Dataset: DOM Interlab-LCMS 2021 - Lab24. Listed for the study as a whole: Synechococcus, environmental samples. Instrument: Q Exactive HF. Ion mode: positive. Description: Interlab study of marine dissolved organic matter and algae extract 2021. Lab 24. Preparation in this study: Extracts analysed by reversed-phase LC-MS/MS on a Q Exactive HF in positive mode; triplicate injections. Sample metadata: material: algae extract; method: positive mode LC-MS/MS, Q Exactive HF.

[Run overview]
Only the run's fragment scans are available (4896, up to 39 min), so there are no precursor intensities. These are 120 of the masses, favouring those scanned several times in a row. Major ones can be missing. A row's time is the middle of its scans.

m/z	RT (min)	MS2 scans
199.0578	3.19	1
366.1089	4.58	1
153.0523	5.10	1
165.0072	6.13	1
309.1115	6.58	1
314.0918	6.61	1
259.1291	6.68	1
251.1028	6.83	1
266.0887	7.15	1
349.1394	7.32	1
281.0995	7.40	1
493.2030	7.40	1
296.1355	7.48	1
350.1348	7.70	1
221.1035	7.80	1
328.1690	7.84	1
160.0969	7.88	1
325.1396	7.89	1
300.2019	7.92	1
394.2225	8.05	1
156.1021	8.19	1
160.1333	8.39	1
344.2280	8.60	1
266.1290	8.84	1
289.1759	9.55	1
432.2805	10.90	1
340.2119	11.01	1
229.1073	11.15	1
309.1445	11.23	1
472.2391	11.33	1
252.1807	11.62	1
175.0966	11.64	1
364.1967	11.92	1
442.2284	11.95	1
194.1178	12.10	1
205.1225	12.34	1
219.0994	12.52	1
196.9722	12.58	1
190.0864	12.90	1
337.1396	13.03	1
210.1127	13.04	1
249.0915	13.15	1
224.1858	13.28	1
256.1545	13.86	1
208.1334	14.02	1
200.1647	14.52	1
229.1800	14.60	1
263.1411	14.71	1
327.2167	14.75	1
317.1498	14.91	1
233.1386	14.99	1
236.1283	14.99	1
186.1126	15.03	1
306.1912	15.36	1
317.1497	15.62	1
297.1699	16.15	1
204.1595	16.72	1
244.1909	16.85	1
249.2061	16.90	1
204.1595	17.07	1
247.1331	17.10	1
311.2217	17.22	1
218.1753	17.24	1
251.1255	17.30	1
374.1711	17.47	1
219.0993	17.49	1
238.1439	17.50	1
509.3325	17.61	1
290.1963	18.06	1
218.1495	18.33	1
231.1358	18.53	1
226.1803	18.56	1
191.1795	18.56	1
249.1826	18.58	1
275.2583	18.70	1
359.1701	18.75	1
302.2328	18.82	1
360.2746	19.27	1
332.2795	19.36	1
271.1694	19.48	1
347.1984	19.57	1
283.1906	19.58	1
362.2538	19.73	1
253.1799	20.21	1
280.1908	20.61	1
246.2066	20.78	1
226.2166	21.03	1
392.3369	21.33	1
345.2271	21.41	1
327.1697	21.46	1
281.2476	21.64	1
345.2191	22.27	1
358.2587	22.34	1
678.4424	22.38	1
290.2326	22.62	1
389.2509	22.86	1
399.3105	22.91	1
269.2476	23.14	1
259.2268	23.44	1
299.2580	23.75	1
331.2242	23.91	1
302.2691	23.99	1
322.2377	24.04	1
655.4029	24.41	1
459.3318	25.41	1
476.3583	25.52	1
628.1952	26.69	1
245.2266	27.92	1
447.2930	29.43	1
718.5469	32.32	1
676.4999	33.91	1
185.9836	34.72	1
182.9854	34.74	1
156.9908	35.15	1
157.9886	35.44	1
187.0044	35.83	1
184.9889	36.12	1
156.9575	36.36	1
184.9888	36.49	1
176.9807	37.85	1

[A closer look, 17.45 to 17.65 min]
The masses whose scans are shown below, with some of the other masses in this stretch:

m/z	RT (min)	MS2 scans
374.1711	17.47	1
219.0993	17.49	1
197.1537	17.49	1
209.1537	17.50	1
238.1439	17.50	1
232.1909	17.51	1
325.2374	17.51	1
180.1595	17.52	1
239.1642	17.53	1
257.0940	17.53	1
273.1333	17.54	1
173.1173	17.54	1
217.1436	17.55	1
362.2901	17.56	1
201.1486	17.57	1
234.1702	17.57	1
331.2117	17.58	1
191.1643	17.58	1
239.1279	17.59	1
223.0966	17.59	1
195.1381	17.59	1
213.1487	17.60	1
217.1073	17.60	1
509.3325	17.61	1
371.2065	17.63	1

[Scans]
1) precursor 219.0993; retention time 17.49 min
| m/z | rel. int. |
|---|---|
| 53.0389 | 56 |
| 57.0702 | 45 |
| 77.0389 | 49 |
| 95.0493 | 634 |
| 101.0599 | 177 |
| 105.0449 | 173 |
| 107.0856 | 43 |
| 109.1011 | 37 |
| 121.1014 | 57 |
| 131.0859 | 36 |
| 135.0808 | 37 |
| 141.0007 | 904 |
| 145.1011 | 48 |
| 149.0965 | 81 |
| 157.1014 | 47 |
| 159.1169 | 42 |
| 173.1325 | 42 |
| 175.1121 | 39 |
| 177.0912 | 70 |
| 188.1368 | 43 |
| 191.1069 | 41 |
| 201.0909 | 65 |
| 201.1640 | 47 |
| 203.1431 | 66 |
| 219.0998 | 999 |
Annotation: Ion formula C11H16NaO3+; adduct and structure open. Another ion of the same compound would help confirm this.

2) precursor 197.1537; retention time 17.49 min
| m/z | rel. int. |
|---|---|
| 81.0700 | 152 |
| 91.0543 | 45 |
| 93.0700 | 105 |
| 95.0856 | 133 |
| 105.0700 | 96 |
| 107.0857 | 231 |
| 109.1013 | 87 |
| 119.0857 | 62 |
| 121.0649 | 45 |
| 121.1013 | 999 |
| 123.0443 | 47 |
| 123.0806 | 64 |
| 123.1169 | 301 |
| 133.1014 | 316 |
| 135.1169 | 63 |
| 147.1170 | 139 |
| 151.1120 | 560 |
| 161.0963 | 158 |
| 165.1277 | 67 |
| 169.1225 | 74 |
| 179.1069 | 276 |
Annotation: Peaks explained: 151.1120 C10H15O+, 147.1170 C11H15+, 133.1014 C10H13+, 123.1169 C9H15+, 107.0857 C8H11+, 81.0700 C6H9+. Ion formula C12H21O2+; adduct and structure open.

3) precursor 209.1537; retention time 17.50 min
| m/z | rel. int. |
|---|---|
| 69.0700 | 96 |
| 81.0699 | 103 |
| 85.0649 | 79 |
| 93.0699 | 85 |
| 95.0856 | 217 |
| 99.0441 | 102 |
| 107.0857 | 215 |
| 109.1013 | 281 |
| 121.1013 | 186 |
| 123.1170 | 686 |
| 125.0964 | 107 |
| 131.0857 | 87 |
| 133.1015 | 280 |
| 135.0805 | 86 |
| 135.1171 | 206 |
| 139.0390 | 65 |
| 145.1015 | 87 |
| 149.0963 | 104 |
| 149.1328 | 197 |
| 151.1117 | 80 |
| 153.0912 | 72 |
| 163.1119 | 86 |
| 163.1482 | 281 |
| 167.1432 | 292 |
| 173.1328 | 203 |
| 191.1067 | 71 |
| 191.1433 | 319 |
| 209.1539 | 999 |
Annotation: Fragments: 191.1433 C13H19O+, 167.1432 C11H19O+, 123.1170 C9H15+, 109.1013 C8H13+. Ion formula C13H21O2+; adduct and structure open.

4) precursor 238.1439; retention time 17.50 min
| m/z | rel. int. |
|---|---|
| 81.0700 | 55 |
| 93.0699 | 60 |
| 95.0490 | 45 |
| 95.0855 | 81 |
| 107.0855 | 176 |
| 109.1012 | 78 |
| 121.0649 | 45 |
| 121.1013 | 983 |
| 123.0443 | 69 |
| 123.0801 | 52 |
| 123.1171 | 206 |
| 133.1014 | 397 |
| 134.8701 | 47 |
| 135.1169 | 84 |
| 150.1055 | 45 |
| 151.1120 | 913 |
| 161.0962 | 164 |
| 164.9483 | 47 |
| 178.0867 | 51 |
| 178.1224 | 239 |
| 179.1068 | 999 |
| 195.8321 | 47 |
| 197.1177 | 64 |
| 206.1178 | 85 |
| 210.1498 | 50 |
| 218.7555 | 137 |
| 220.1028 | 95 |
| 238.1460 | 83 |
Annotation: Losses from the precursor: C2H4O2 to 178.1224. Likely formula C13H19NO3 ([M+H]+, ion C13H20NO3+).
Ranked candidates for C13H19NO3 [M+H]+: 43% 3-acetamidoadamantane-1-carboxylic acid, CC(=O)NC12CC3CC(C1)CC(C(=O)O)(C3)C2; 57% something else

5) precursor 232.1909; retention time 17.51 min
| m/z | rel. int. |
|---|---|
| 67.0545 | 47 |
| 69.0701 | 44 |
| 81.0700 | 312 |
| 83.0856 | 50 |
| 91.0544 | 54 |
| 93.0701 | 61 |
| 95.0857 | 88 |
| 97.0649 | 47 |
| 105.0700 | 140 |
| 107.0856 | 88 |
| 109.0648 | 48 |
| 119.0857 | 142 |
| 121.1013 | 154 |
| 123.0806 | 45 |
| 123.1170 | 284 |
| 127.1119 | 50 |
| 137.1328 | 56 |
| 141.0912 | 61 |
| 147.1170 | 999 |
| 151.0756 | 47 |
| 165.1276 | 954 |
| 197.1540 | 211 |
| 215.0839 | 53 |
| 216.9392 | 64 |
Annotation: Likely formula C12H22O3 ([M+NH4]+, ion C12H26NO3+).

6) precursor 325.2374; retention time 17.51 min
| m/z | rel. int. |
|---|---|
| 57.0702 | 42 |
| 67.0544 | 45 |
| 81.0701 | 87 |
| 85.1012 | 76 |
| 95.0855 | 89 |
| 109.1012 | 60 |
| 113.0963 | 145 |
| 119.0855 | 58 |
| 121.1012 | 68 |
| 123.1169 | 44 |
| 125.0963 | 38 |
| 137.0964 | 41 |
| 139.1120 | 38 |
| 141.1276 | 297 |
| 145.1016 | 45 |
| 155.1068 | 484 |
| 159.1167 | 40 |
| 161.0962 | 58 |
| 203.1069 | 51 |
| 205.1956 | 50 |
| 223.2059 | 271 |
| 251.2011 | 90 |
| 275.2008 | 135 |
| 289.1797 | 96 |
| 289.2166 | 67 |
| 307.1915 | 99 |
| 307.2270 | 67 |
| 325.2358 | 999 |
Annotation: Fragments: 155.1068 C9H15O2+, 141.1276 C9H17O+. Ion formula C19H33O4+; adduct and structure open.

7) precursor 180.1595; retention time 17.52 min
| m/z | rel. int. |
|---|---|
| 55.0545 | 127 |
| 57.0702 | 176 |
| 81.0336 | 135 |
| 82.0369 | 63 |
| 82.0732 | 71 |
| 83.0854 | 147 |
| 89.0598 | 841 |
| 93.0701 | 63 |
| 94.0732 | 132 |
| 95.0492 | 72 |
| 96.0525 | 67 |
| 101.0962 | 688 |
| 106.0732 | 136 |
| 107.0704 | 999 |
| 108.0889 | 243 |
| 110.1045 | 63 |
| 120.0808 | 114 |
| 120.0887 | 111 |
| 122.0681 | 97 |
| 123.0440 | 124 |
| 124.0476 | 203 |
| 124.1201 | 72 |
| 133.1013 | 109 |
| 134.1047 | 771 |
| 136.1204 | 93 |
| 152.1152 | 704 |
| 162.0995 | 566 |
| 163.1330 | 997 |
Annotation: Fragment formulas: 163.1330 C8H19O3+, 107.0704 C4H11O3+. Ion formula C8H22NO3+; adduct and structure open.

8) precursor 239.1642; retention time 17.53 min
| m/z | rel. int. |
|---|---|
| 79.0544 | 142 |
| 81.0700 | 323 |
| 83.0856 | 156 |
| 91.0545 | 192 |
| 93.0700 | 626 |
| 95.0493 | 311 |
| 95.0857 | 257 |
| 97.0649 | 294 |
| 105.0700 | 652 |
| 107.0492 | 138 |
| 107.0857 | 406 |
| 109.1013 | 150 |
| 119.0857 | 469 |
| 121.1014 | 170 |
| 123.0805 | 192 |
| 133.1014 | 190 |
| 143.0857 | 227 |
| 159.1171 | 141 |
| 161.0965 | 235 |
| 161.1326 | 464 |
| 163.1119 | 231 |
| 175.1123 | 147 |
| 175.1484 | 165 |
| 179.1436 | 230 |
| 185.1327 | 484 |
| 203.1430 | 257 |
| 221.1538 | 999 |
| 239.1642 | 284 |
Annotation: Assigned ions: 221.1538 C14H21O2+, 161.1326 C12H17+, 119.0857 C9H11+, 107.0857 C8H11+, 105.0700 C8H9+, 93.0700 C7H9+. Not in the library, but it fragments like Walleminone (C=C1CC(O)C(O)C(C)C(=O)CC2C1CC2(C)C) offset by -14.0157 = -CH2. 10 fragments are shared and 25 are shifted. So [M+H]+ of C14H22O3. Likely change: one CH2 fewer (demethylated form or lower homolog). Treat the relationship as a lead only.

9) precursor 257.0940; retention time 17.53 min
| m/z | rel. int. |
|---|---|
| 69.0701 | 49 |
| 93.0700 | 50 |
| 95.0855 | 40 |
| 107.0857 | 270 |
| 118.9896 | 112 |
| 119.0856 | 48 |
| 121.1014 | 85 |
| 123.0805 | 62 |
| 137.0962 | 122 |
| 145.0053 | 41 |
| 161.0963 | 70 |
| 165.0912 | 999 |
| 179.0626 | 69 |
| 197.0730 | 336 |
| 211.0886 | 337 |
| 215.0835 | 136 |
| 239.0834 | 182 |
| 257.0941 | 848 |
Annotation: Ion formula C13H18ClO3+; adduct and structure open.

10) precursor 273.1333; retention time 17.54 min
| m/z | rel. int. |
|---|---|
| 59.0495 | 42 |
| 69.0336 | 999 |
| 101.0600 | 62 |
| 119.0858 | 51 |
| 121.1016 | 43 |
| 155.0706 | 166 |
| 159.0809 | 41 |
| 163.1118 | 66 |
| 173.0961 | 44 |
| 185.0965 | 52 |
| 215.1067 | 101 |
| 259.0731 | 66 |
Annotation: Ion formula probably C13H21O6+.

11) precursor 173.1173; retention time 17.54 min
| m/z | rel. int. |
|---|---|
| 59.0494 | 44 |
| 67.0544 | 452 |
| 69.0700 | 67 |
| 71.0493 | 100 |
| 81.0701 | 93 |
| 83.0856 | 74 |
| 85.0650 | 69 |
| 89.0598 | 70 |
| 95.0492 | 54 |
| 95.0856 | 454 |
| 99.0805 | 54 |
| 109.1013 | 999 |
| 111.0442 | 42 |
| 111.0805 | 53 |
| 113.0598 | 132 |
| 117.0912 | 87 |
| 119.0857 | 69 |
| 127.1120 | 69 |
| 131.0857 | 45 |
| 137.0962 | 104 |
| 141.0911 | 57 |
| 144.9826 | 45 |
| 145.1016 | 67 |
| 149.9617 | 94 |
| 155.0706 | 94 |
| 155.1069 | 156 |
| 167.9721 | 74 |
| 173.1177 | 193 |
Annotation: Level 3: related to FA 9:2, with +H2O (+18.0106 Da). 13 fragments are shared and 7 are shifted. Ion formula C9H17O3+. The scaffold is a hypothesis.

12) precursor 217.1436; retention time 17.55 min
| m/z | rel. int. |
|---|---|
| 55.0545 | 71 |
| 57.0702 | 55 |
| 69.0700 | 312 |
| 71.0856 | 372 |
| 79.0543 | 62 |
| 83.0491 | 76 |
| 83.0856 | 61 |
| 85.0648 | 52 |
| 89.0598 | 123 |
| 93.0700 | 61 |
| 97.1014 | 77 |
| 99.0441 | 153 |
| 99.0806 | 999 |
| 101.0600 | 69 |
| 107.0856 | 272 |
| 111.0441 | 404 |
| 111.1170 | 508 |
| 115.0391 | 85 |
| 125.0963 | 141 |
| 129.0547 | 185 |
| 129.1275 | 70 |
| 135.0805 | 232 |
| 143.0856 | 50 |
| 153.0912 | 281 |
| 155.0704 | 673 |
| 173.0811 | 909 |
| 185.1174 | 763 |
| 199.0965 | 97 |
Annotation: Likely formula C11H20O4 ([M+H]+, ion C11H21O4+).

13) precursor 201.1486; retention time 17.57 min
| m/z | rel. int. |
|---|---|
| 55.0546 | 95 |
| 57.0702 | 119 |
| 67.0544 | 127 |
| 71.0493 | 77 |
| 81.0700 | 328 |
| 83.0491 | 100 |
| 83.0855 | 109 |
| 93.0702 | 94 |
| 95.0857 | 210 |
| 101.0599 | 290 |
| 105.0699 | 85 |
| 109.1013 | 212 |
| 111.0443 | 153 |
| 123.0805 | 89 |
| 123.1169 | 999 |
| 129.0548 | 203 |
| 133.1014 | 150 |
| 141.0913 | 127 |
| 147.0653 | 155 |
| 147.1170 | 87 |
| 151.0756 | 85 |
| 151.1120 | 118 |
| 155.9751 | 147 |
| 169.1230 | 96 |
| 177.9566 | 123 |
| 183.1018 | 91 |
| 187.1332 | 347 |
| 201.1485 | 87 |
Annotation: Fragments: 187.1332 C10H19O3+, 123.1169 C9H15+, 109.1013 C8H13+, 101.0599 C5H9O2+, 95.0857 C7H11+, 81.0700 C6H9+. Ion formula C11H21O3+; adduct and structure open.

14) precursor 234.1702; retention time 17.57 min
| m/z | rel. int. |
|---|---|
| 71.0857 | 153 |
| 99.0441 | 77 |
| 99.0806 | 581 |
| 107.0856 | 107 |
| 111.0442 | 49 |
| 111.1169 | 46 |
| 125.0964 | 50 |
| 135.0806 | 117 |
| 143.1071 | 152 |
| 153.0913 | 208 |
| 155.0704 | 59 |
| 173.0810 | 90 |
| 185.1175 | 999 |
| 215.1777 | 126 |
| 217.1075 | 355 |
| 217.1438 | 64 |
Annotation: Fragments: 185.1175 C10H17O3+, 153.0913 C9H13O2+, 143.1071 C8H15O2+, 135.0806 C9H11O+, 99.0806 C6H11O+, 71.0857 C5H11+. Likely formula C11H20O4 ([M+NH4]+, ion C11H24NO4+).

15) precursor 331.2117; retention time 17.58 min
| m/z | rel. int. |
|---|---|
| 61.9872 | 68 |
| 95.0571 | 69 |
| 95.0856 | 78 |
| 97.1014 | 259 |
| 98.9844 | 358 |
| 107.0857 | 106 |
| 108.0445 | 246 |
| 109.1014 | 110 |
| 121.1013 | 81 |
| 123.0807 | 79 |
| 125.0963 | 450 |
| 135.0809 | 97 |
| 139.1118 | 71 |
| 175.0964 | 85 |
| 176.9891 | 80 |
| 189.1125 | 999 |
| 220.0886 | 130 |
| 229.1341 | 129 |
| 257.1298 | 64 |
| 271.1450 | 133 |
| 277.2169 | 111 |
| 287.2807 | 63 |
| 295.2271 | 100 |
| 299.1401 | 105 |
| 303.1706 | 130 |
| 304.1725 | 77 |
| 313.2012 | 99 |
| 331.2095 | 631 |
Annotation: Low-mass fragments fit 125.0963 C8H13O+, 109.1014 C8H13+, 108.0445 C6H6NO+, 107.0857 C8H11+, 97.1014 C7H13+. No confident formula. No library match.

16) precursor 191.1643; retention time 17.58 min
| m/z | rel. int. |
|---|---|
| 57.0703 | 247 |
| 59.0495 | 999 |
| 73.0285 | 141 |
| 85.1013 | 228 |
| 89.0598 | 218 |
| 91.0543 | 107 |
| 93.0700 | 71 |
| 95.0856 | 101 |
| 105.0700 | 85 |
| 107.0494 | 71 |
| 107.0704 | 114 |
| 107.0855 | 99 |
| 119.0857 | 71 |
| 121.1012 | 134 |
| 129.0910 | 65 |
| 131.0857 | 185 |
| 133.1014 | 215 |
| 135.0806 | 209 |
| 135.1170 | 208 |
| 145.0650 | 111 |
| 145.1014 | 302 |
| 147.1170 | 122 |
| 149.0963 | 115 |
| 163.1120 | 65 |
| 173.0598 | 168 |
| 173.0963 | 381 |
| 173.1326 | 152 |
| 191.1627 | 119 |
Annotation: Fragments: 59.0495 C3H7O+, 57.0703 C4H9+. Likely formula C10H22O3 ([M+H]+, ion C10H23O3+).

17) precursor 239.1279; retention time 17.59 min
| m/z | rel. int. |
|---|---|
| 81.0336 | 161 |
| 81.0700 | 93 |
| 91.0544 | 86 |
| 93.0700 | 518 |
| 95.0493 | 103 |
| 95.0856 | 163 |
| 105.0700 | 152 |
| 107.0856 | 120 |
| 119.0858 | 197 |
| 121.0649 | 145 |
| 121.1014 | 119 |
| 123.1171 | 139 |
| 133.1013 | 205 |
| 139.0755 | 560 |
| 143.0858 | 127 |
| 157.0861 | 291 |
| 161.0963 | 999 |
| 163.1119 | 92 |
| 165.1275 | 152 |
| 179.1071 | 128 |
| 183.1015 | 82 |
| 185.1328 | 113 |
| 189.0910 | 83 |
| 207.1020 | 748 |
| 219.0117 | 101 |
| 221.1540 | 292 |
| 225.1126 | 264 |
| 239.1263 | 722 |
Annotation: Losses from the precursor: CH4O to 207.1020, C2H4O2 to 179.1071, C2H2O3 to 165.1275, C6H10O4 to 93.0700. Low-mass fragments fit 157.0861 C8H13O3+, 139.0755 C8H11O2+, 133.1013 C10H13+, 119.0858 C9H11+, 93.0700 C7H9+. Ranked ion formulas (unconfirmed): C13H19O4+ 0.71. Top candidate: [M+H]+ of C13H18O4. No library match. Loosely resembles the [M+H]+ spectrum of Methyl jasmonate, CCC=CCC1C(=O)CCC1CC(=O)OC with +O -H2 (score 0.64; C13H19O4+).

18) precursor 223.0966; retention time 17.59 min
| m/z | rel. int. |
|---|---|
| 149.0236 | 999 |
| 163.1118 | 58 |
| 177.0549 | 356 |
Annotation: Fragments: 177.0549 C10H9O3+, 149.0236 C8H5O3+. Ion formula C12H15O4+; adduct and structure open. Possibly formed in the source.

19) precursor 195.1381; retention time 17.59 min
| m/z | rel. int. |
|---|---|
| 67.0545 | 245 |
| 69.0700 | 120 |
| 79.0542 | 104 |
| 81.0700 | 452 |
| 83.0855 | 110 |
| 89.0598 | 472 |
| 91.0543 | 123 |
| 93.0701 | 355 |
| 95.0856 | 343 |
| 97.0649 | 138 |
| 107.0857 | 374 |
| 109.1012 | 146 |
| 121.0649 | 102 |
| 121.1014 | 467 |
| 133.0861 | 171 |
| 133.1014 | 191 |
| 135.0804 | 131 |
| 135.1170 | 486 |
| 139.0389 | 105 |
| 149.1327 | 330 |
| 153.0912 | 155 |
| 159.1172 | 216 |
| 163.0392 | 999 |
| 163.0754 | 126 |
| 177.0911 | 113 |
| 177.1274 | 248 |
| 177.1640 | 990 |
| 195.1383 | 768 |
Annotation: Losses from the precursor: H2O to 177.1274, 2 H2O to 159.1172, CH2O2 to 149.1327, C2H4O2 to 135.1170. Assigned ions: 135.1170 C10H15+, 107.0857 C8H11+, 81.0700 C6H9+. Ion formula C12H19O2+; adduct and structure open.

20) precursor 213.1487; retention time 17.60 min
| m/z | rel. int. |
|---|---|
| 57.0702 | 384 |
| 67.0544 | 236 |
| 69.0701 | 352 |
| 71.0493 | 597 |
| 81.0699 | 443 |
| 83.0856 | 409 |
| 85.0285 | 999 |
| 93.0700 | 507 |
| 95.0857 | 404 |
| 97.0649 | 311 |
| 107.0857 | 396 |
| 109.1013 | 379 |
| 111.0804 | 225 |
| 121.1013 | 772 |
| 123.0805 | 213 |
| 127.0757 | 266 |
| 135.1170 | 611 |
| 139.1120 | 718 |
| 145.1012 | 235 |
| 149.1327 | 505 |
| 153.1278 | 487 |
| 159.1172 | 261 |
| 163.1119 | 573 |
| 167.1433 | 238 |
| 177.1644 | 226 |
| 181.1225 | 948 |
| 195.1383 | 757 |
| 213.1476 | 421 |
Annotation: Ion formula C12H21O3+; adduct and structure open.

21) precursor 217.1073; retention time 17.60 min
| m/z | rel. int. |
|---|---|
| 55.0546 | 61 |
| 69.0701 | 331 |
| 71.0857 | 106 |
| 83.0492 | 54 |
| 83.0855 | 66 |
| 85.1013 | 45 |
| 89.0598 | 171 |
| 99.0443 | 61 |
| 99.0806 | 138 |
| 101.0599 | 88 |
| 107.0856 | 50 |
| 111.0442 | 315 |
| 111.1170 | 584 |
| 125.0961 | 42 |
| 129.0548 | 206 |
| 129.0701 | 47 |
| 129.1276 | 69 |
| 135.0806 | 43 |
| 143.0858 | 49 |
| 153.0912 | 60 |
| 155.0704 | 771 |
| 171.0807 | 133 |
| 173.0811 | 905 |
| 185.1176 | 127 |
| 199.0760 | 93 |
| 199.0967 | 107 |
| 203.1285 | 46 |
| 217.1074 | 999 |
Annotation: Ion formula C10H17O5+; adduct and structure open.

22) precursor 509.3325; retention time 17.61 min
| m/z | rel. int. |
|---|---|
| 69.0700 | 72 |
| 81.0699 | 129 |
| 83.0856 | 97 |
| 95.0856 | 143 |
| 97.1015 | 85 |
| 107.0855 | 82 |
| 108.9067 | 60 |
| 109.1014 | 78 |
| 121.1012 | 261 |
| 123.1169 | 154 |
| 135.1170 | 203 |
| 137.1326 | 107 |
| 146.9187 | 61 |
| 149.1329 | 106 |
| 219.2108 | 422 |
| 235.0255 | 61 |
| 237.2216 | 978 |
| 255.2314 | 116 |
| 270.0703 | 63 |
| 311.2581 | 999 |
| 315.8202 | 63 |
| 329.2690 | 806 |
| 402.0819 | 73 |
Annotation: Assigned product ions: 329.2690 C19H37O4+, 311.2581 C19H35O3+, 237.2216 C16H29O+. Likely formula C25H48O10 ([M+H]+, ion C25H49O10+).

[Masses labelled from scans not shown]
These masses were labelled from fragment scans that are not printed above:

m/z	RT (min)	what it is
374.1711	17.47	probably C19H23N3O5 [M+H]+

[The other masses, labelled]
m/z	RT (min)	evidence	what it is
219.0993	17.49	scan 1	probably C11H16NaO3+
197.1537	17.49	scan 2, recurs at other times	C12H21O2+ (perhaps background, or a peak's tail)
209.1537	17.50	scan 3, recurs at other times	C13H21O2+ (perhaps background, or a peak's tail)
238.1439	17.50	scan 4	probably C13H19NO3 [M+H]+
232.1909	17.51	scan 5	probably C12H22O3 [M+NH4]+
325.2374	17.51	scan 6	C19H33O4+
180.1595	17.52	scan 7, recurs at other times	C8H22NO3+ (perhaps background, or a peak's tail)
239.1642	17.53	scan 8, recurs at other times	probably C14H22O3 [M+H]+ (perhaps background, or a peak's tail)
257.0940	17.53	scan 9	C13H18ClO3+
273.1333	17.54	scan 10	tentatively C13H21O6+
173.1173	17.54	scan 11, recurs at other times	C9H17O3+ (perhaps background, or a peak's tail)
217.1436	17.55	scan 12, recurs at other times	probably C11H20O4 [M+H]+ (perhaps background, or a peak's tail)
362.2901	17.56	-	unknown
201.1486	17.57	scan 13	C11H21O3+
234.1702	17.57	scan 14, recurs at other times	probably C11H20O4 [M+NH4]+ (perhaps background, or a peak's tail)
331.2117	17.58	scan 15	unknown
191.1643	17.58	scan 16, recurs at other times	probably C10H22O3 [M+H]+ (perhaps background, or a peak's tail)
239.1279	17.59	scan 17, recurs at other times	unknown (perhaps background, or a peak's tail)
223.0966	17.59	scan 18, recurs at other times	C12H15O4+ (perhaps background, or a peak's tail)
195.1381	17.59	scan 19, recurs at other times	C12H19O2+ (perhaps background, or a peak's tail)
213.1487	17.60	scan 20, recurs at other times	C12H21O3+ (perhaps background, or a peak's tail)
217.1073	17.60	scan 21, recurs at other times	C10H17O5+ (perhaps background, or a peak's tail)
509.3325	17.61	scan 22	probably C25H48O10 [M+H]+
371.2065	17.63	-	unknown